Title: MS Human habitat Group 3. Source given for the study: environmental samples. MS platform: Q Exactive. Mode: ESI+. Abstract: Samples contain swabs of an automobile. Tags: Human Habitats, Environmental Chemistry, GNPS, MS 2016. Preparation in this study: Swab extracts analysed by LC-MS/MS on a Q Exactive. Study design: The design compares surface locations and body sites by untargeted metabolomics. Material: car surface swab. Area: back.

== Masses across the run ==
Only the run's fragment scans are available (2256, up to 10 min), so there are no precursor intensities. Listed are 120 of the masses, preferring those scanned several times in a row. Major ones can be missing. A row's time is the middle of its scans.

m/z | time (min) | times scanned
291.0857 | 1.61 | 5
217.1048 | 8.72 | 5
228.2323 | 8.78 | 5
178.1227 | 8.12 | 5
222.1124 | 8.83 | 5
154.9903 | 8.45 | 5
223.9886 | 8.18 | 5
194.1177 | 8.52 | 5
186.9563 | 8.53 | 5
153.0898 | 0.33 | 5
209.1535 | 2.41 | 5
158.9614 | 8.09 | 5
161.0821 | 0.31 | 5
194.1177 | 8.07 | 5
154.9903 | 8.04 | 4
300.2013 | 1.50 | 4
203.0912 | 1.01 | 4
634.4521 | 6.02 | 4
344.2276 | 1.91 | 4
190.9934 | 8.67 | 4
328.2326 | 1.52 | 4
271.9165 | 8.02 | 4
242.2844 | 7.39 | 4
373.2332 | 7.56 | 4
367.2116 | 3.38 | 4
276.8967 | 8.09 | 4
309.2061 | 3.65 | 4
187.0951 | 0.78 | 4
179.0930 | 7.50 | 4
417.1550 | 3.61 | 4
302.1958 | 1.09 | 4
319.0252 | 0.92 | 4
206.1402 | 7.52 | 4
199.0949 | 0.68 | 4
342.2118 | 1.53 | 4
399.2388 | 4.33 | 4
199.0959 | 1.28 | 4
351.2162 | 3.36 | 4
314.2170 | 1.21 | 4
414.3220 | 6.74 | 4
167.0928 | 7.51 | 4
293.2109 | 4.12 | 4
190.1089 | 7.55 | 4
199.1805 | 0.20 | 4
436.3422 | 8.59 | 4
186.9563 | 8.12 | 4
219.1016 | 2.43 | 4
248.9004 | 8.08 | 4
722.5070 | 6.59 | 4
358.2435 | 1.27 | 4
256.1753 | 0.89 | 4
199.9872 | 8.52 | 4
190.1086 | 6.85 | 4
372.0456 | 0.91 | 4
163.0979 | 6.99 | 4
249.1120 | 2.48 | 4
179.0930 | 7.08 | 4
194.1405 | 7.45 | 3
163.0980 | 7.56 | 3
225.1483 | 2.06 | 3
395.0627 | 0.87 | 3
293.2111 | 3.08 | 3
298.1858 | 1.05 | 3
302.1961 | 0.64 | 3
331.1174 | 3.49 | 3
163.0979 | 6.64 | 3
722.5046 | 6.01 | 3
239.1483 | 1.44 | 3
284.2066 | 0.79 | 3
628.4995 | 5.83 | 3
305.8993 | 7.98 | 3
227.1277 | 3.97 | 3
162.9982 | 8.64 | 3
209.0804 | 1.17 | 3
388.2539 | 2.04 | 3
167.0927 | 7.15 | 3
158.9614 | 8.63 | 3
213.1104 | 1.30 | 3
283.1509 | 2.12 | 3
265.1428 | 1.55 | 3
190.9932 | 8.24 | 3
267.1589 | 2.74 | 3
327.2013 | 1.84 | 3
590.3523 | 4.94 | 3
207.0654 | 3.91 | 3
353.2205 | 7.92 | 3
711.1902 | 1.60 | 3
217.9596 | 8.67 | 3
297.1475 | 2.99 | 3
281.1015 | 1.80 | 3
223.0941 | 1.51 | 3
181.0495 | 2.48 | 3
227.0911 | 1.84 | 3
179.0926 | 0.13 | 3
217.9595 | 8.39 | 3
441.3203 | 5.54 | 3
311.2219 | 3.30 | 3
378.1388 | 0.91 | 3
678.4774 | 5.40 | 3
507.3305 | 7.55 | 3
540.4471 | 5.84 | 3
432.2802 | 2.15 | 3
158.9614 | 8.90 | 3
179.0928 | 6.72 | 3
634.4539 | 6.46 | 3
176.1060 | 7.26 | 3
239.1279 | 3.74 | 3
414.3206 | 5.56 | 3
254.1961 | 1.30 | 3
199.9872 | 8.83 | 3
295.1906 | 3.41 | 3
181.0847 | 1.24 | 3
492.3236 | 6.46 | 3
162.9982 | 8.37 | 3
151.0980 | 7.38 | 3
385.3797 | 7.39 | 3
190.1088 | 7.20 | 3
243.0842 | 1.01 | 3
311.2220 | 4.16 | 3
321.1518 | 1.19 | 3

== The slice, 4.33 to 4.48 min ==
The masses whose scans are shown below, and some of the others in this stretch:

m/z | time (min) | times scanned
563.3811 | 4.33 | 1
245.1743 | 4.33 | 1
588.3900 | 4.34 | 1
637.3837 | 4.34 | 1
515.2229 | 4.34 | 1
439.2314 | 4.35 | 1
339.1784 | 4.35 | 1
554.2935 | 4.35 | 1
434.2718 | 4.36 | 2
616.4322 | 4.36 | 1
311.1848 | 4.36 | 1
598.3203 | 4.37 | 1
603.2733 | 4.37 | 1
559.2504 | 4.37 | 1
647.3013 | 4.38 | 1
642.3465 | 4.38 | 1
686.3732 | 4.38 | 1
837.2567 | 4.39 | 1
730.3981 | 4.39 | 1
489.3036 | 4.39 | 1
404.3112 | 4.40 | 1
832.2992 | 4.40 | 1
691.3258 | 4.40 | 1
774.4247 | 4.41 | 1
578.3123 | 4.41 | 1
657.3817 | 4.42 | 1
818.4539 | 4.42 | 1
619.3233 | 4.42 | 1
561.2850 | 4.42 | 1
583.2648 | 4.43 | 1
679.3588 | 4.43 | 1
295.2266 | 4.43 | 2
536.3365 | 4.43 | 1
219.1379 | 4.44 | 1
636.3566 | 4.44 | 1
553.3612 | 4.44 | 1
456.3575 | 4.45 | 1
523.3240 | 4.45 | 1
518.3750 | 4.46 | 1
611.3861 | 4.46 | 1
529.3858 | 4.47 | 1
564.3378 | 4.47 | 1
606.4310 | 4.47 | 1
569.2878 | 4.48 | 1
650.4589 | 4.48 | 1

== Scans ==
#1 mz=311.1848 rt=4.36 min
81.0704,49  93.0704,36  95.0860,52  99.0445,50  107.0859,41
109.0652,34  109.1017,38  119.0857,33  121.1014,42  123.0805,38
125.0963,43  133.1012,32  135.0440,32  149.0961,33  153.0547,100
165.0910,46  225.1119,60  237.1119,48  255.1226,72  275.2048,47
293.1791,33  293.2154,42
Ion formula C17H27O5+; adduct and structure open.
Annotated peaks:
255.1226 C13H19O5+
237.1119 C13H17O4+
225.1119 C12H17O4+
165.0910 C10H13O2+
153.0547 C8H9O3+
149.0961 C10H13O+
135.0440 C8H7O2+
125.0963 C8H13O+
123.0805 C8H11O+
121.1014 C9H13+
119.0857 C9H11+
109.1017 C8H13+
109.0652 C7H9O+
107.0859 C8H11+
99.0445 C5H7O2+
95.0860 C7H11+
93.0704 C7H9+
81.0704 C6H9+

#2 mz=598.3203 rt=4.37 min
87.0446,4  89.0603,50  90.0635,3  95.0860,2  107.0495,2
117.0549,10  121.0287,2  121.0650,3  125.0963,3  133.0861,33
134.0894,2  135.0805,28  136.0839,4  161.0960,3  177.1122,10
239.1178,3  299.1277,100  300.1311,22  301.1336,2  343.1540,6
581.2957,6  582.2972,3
Fragments with one fitting formula: 117.0549 C5H9O3+, 89.0603 C4H9O2+. Often a marker: 89.0603 (polyethylene glycol unit); isomers are possible.

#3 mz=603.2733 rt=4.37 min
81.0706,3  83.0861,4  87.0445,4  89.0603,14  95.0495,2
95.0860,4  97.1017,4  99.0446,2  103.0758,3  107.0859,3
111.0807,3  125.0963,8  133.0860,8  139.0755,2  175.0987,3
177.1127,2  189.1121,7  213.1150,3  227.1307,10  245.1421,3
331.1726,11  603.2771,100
Fragments with one fitting formula: 125.0963 C8H13O+, 111.0807 C7H11O+, 107.0859 C8H11+, 103.0758 C5H11O2+, 99.0446 C5H7O2+, 97.1017 C7H13+, 95.0860 C7H11+, 95.0495 C6H7O+, 89.0603 C4H9O2+, 87.0445 C4H7O2+, 83.0861 C6H11+, 81.0706 C6H9+. Often a marker: 89.0603 (polyethylene glycol unit); isomers are possible.

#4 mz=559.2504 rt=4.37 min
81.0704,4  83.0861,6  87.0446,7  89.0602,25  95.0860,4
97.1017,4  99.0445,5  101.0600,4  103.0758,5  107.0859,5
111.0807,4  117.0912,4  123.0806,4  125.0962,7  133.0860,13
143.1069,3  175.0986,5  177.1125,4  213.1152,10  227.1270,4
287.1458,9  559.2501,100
Fragments with one fitting formula: 143.1069 C8H15O2+, 125.0962 C8H13O+, 123.0806 C8H11O+, 117.0912 C6H13O2+, 111.0807 C7H11O+, 107.0859 C8H11+, 103.0758 C5H11O2+, 101.0600 C5H9O2+, 99.0445 C5H7O2+, 97.1017 C7H13+, 95.0860 C7H11+, 89.0602 C4H9O2+, 87.0446 C4H7O2+, 83.0861 C6H11+, 81.0704 C6H9+. Often a marker: 89.0602 (polyethylene glycol unit); isomers are possible.

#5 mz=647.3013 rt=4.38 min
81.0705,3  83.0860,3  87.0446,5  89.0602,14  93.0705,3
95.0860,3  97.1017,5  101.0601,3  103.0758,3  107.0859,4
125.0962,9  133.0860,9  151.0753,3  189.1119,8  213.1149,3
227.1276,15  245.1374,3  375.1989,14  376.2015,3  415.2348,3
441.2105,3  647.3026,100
Fragments with one fitting formula: 125.0962 C8H13O+, 107.0859 C8H11+, 103.0758 C5H11O2+, 101.0601 C5H9O2+, 97.1017 C7H13+, 95.0860 C7H11+, 93.0705 C7H9+, 89.0602 C4H9O2+, 87.0446 C4H7O2+, 83.0860 C6H11+, 81.0705 C6H9+. Often a marker: 89.0602 (polyethylene glycol unit); isomers are possible.

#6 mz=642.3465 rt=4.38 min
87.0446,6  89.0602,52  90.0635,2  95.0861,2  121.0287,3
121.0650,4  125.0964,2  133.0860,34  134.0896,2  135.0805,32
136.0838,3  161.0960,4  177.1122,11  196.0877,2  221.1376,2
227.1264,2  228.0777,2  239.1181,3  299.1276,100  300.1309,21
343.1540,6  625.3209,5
Ion formula probably C32H52NO12+.
Annotated peaks:
625.3209 C32H49O12+
343.1540 C20H23O5+
299.1276 C18H19O4+
89.0602 C4H9O2+
87.0446 C4H7O2+
Possible structures for C32H48O12 [M+NH4]+ (probability):
CC(C)(c1ccc(O)cc1)c1ccc(OC(=O)OCCOCCOCCOCCOCCOCCOCCOCCO)cc1 (in silico) 10%
not listed 90%

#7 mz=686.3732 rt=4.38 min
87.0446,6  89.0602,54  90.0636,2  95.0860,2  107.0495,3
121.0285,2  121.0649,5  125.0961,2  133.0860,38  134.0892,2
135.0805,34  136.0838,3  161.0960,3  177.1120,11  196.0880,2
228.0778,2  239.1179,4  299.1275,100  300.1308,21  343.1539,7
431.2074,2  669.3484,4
Ion formula probably C34H56NO13+.
Annotated peaks:
343.1539 C20H23O5+
299.1275 C18H19O4+
121.0649 C8H9O+
89.0602 C4H9O2+
87.0446 C4H7O2+

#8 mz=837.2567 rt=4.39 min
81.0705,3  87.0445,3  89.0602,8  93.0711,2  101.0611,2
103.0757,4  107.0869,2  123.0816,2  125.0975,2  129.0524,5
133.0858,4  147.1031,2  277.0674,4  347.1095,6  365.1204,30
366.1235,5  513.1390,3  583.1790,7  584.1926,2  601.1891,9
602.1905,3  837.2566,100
Ion C40H46NaO18+, likely [M+Na]+ of C40H46O18; structure open. This ion alone may not settle the call.
Annotated peaks:
837.2566 C40H46NaO18+ (precursor)
583.1790 C28H32NaO12+
365.1204 C16H22NaO8+
347.1095 C16H20NaO7+
129.0524 C4H10NaO3+
123.0816 C8H11O+
103.0757 C5H11O2+
89.0602 C4H9O2+
87.0445 C4H7O2+
81.0705 C6H9+

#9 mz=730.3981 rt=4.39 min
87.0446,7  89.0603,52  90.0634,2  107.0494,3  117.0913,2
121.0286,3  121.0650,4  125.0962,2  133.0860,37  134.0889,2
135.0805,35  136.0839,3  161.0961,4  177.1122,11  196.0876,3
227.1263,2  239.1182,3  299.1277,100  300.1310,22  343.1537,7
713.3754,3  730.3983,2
Ion formula probably C36H60NO14+.
Annotated peaks:
730.3983 C36H60NO14+ (precursor)
343.1537 C20H23O5+
299.1277 C18H19O4+
161.0961 C11H13O+
121.0650 C8H9O+
89.0603 C4H9O2+
87.0446 C4H7O2+
Possible structures for C36H56O14 [M+NH4]+ (probability):
CC(C)(c1ccc(O)cc1)c1ccc(OC(=O)OCCOCCOCCOCCOCCOCCOCCOCCOCCOCCO)cc1 (in silico) 10%
not listed 90%

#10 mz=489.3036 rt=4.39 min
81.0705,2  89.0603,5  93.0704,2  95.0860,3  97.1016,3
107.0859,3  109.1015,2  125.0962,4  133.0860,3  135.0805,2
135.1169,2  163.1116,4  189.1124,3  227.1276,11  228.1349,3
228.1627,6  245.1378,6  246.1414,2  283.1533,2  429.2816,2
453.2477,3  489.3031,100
Fragments with one fitting formula: 135.1169 C10H15+, 125.0962 C8H13O+, 109.1015 C8H13+, 107.0859 C8H11+, 97.1016 C7H13+, 95.0860 C7H11+, 93.0704 C7H9+, 89.0603 C4H9O2+, 81.0705 C6H9+. Often a marker: 89.0603 (polyethylene glycol unit); isomers are possible.

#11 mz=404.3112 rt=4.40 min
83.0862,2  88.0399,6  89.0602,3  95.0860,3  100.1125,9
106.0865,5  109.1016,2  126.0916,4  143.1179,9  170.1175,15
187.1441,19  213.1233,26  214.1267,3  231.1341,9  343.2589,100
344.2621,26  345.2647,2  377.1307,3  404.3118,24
Tentative formulas, best first: C20H42N3O5+ 0.32. Fragments with one fitting formula: 143.1179 C7H15N2O+, 100.1125 C6H14N+, 88.0399 C3H6NO2+.

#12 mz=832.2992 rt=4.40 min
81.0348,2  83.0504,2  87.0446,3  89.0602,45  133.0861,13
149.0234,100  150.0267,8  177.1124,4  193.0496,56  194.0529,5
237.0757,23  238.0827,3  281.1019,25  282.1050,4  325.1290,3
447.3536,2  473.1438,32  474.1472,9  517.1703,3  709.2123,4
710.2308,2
Appears at about the same time as scan 8, and together they fit one molecule, C40H46O18, as [M+Na]+ there and [M+NH4]+ here. The ion is then C40H50NO18+.
Annotated peaks:
473.1438 C24H25O10+
281.1019 C14H17O6+
237.0757 C12H13O5+
193.0496 C10H9O4+
149.0234 C8H5O3+
89.0602 C4H9O2+
Possible structures for C40H46O18 [M+NH4]+ (probability):
O=C(OCCOCCO)c1ccc(C(=O)OCCOCCOC(=O)c2ccc(C(=O)OCCOCCOC(=O)c3ccc(C(=O)OCCOCCO)cc3)cc2)cc1 10%
O=C(OCCOCCO)c1ccccc1C(=O)OCCOCCOC(=O)c1ccccc1C(=O)OCCOCCOC(=O)c1ccccc1C(=O)OCCOCCO (in silico) 6%
O=C(OCCOCCOCCO)c1ccccc1C(=O)OCCOC(=O)c1ccccc1C(=O)OCCOC(=O)c1ccccc1C(=O)OCCOCCOCCO (in silico) 3%
not listed 81%

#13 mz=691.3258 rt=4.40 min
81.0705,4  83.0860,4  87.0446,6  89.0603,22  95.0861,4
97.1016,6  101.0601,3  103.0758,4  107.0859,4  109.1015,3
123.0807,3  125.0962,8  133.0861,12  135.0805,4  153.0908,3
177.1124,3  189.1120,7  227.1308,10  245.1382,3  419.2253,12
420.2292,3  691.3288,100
Tentative formulas, best first: C35H51N2O10S+ 0.22. Fragments with one fitting formula: 125.0962 C8H13O+, 123.0807 C8H11O+, 109.1015 C8H13+, 107.0859 C8H11+, 103.0758 C5H11O2+, 101.0601 C5H9O2+, 97.1016 C7H13+, 95.0861 C7H11+, 89.0603 C4H9O2+, 87.0446 C4H7O2+, 83.0860 C6H11+, 81.0705 C6H9+. Often a marker: 89.0603 (polyethylene glycol unit); isomers are possible.

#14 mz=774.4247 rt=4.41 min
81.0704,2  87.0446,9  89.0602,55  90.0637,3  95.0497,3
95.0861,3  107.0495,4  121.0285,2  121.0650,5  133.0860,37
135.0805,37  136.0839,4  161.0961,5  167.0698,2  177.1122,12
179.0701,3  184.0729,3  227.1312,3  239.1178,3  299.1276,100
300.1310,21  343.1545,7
Fragments with one fitting formula: 89.0602 C4H9O2+, 87.0446 C4H7O2+. Often a marker: 89.0602 (polyethylene glycol unit); isomers are possible.

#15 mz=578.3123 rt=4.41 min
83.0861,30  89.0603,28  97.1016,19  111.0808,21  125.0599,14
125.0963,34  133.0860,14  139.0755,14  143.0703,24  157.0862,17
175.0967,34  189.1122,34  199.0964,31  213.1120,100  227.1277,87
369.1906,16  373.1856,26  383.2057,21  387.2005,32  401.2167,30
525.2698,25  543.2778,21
Mass differences fit H2O + NH3 to 543.2778. Fragments with one fitting formula: 157.0862 C8H13O3+, 143.0703 C7H11O3+, 125.0963 C8H13O+, 125.0599 C7H9O2+, 111.0808 C7H11O+, 97.1016 C7H13+, 89.0603 C4H9O2+, 83.0861 C6H11+. Often a marker: 89.0603 (polyethylene glycol unit); isomers are possible.

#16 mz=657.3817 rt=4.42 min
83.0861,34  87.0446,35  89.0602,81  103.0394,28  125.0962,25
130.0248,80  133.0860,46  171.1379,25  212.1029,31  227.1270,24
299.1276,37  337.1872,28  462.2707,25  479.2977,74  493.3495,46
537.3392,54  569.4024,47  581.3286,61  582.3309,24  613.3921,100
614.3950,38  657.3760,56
Mass differences fit CO2 to 613.3921. Fragments with one fitting formula: 125.0962 C8H13O+, 103.0394 C4H7O3+, 89.0602 C4H9O2+, 87.0446 C4H7O2+, 83.0861 C6H11+. Often a marker: 89.0602 (polyethylene glycol unit); isomers are possible.

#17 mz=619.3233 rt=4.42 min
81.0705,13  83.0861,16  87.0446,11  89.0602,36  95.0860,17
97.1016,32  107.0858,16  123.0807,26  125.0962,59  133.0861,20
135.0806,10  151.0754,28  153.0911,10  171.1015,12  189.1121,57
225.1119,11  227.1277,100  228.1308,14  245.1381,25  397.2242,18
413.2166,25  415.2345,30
Tentative formulas, best first: C30H52O11P+ 0.30; C35H48NaO8+ 0.13. Fragments with one fitting formula: 125.0962 C8H13O+, 123.0807 C8H11O+, 107.0858 C8H11+, 97.1016 C7H13+, 95.0860 C7H11+, 89.0602 C4H9O2+, 87.0446 C4H7O2+, 83.0861 C6H11+, 81.0705 C6H9+. Often a marker: 89.0602 (polyethylene glycol unit); isomers are possible.

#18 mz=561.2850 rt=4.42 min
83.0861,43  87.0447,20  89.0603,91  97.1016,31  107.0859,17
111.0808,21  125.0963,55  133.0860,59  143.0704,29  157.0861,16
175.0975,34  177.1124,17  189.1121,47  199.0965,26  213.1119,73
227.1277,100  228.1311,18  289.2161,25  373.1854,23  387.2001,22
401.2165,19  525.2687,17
Ion formula probably C27H41N6O5S+. This spectrum alone may not be enough to confirm it.
Annotated peaks:
387.2001 C23H31O3S+
373.1854 C22H29O3S+
289.2161 C19H29O2+
227.1277 C12H19O4+
213.1119 C11H17O4+
189.1121 C9H17O4+
157.0861 C8H13O3+
143.0704 C7H11O3+
125.0963 C8H13O+
111.0808 C7H11O+
107.0859 C8H11+
97.1016 C7H13+
87.0447 C4H7O2+
83.0861 C6H11+

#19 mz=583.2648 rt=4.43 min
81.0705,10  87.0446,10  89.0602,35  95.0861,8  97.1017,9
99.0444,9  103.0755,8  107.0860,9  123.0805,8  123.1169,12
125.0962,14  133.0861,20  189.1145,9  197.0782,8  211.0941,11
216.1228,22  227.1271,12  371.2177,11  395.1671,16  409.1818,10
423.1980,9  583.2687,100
Fragments with one fitting formula: 125.0962 C8H13O+, 123.1169 C9H15+, 123.0805 C8H11O+, 107.0860 C8H11+, 103.0755 C5H11O2+, 99.0444 C5H7O2+, 97.1017 C7H13+, 95.0861 C7H11+, 89.0602 C4H9O2+, 87.0446 C4H7O2+, 81.0705 C6H9+. Often a marker: 89.0602 (polyethylene glycol unit); isomers are possible.

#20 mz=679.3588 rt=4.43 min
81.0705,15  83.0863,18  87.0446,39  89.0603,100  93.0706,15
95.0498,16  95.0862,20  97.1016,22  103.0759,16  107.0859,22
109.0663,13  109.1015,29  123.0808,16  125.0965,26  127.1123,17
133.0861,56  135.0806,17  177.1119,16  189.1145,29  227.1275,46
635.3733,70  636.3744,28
Fragments with one fitting formula: 127.1123 C8H15O+, 125.0965 C8H13O+, 123.0808 C8H11O+, 109.1015 C8H13+, 107.0859 C8H11+, 103.0759 C5H11O2+, 97.1016 C7H13+, 95.0862 C7H11+, 95.0498 C6H7O+, 93.0706 C7H9+, 89.0603 C4H9O2+, 87.0446 C4H7O2+, 83.0863 C6H11+, 81.0705 C6H9+. Often a marker: 89.0603 (polyethylene glycol unit); isomers are possible.

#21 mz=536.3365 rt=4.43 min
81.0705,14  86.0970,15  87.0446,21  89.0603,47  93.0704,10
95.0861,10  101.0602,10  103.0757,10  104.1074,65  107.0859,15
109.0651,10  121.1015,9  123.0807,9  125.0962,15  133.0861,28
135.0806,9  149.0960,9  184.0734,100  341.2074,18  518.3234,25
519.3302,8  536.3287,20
Tentatively the lipid LPC 18:2;O (C26H50NO8P, [M+H]+). A better scan would help confirm this.
Annotated peaks:
518.3234 C26H49NO7P+
184.0734 C5H15NO4P+
149.0960 C10H13O+
125.0962 C8H13O+
123.0807 C8H11O+
121.1015 C9H13+
109.0651 C7H9O+
107.0859 C8H11+
104.1074 C5H14NO+
103.0757 C5H11O2+
101.0602 C5H9O2+
95.0861 C7H11+
93.0704 C7H9+
89.0603 C4H9O2+
87.0446 C4H7O2+
86.0970 C5H12N+
81.0705 C6H9+

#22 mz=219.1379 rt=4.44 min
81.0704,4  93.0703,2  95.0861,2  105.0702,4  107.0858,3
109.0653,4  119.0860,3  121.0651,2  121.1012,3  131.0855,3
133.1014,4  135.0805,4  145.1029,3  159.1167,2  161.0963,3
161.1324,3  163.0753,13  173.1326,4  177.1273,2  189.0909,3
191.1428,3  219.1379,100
Ion formula C14H19O2+; adduct and structure open.
Annotated peaks:
219.1379 C14H19O2+ (precursor)
191.1428 C13H19O+
189.0909 C12H13O2+
177.1273 C12H17O+
173.1326 C13H17+
163.0753 C10H11O2+
161.1324 C12H17+
161.0963 C11H13O+
159.1167 C12H15+
131.0855 C10H11+
121.1012 C9H13+
121.0651 C8H9O+
119.0860 C9H11+
109.0653 C7H9O+
107.0858 C8H11+
105.0702 C8H9+
95.0861 C7H11+
93.0703 C7H9+
81.0704 C6H9+

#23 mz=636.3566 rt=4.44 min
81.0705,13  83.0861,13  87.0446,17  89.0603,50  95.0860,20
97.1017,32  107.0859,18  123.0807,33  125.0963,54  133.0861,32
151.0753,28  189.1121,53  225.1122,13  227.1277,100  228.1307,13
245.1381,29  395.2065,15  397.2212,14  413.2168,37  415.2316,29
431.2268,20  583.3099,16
Ion C30H54NO13+, likely [M+NH4]+ of C30H50O13; structure open.
Annotated peaks:
583.3099 C30H47O11+
431.2268 C21H35O9+
415.2316 C21H35O8+
413.2168 C21H33O8+
397.2212 C21H33O7+
245.1381 C12H21O5+
227.1277 C12H19O4+
225.1122 C12H17O4+
189.1121 C9H17O4+
151.0753 C9H11O2+
125.0963 C8H13O+
123.0807 C8H11O+
107.0859 C8H11+
97.1017 C7H13+
95.0860 C7H11+
89.0603 C4H9O2+
87.0446 C4H7O2+
83.0861 C6H11+
81.0705 C6H9+

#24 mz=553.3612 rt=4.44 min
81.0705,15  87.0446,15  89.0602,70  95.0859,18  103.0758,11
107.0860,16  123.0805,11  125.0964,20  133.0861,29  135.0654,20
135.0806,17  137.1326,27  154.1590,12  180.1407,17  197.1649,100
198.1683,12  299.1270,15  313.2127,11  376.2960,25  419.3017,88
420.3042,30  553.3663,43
Appears at about the same time as scan 21, and together they fit one molecule, C26H50NO8P, as [M+H]+ there and [M+NH4]+ here. From this scan alone: Tentative formulas, best first: C26H54N2O8P+ 0.12. Fragments with one fitting formula: 154.1590 C10H20N+, 137.1326 C10H17+, 125.0964 C8H13O+, 123.0805 C8H11O+, 107.0860 C8H11+, 103.0758 C5H11O2+, 95.0859 C7H11+, 89.0602 C4H9O2+, 87.0446 C4H7O2+, 81.0705 C6H9+. Often a marker: 89.0602 (polyethylene glycol unit); isomers are possible.

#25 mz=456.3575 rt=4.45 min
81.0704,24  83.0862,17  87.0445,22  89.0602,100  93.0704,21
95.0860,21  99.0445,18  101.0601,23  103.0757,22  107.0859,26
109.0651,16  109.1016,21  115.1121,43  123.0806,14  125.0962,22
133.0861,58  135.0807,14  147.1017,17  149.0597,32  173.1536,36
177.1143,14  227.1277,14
Fragments with one fitting formula: 147.1017 C7H15O3+, 125.0962 C8H13O+, 123.0806 C8H11O+, 115.1121 C7H15O+, 109.1016 C8H13+, 109.0651 C7H9O+, 107.0859 C8H11+, 103.0757 C5H11O2+, 101.0601 C5H9O2+, 99.0445 C5H7O2+, 95.0860 C7H11+, 93.0704 C7H9+, 89.0602 C4H9O2+, 87.0445 C4H7O2+, 83.0862 C6H11+, 81.0704 C6H9+. Often a marker: 89.0602 (polyethylene glycol unit); isomers are possible.

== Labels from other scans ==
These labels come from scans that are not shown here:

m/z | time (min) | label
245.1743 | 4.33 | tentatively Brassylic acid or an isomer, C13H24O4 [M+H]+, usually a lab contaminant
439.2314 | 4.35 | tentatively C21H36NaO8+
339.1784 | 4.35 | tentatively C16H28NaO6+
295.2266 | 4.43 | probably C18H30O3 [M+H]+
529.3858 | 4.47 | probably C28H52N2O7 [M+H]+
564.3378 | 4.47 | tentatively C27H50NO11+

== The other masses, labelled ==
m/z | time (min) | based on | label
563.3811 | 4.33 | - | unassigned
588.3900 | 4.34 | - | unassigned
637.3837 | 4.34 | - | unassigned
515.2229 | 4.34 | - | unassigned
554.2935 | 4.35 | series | likely an ethoxylated polymer, one of a series with steps of C2H4O
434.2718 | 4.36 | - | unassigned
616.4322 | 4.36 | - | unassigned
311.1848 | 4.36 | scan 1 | C17H27O5+
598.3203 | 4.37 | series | likely an ethoxylated polymer, one of a series with steps of C2H4O
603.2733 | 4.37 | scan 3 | unassigned
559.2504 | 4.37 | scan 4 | unassigned
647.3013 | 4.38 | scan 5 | unassigned
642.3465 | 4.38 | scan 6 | tentatively C32H52NO12+, in a PEG-type series, so probably a contaminant
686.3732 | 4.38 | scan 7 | tentatively C34H56NO13+, in a PEG-type series, so probably a contaminant
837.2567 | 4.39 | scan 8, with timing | probably [M+Na]+ of the molecule that gives 832.2992 (C40H46O18)
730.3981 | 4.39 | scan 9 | tentatively C36H60NO14+, in a PEG-type series, so probably a contaminant
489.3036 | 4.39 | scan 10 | unassigned
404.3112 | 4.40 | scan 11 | unassigned
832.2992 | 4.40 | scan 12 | probably C40H46O18 [M+NH4]+
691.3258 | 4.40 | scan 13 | unassigned
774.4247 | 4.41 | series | likely an ethoxylated polymer, one of a series with steps of C2H4O
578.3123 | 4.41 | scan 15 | unassigned
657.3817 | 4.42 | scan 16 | unassigned
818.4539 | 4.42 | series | likely an ethoxylated polymer, one of a series with steps of C2H4O
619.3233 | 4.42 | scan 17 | unassigned
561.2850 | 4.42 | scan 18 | tentatively C27H41N6O5S+
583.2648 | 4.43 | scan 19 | unassigned
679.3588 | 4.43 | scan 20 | unassigned
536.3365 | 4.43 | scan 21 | tentatively LPC 18:2;O, C26H50NO8P [M+H]+
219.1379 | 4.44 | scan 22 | C14H19O2+
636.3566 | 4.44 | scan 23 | probably C30H50O13 [M+NH4]+
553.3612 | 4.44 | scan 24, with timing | probably [M+NH4]+ of the molecule that gives 536.3365 (tentatively LPC 18:2;O)
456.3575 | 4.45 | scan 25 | unassigned
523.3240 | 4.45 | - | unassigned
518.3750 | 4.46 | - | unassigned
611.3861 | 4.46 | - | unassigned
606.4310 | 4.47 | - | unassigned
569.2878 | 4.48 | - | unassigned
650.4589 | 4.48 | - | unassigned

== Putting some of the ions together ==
- At 4.40 min, 2 masses probably come from one molecule, C40H46O18: 832.2992 [M+NH4]+ and 837.2567 [M+Na]+.
- At 4.43 min, 2 masses probably come from one molecule, tentatively LPC 18:2;O (C26H50NO8P): 536.3365 [M+H]+ and 553.3612 [M+NH4]+.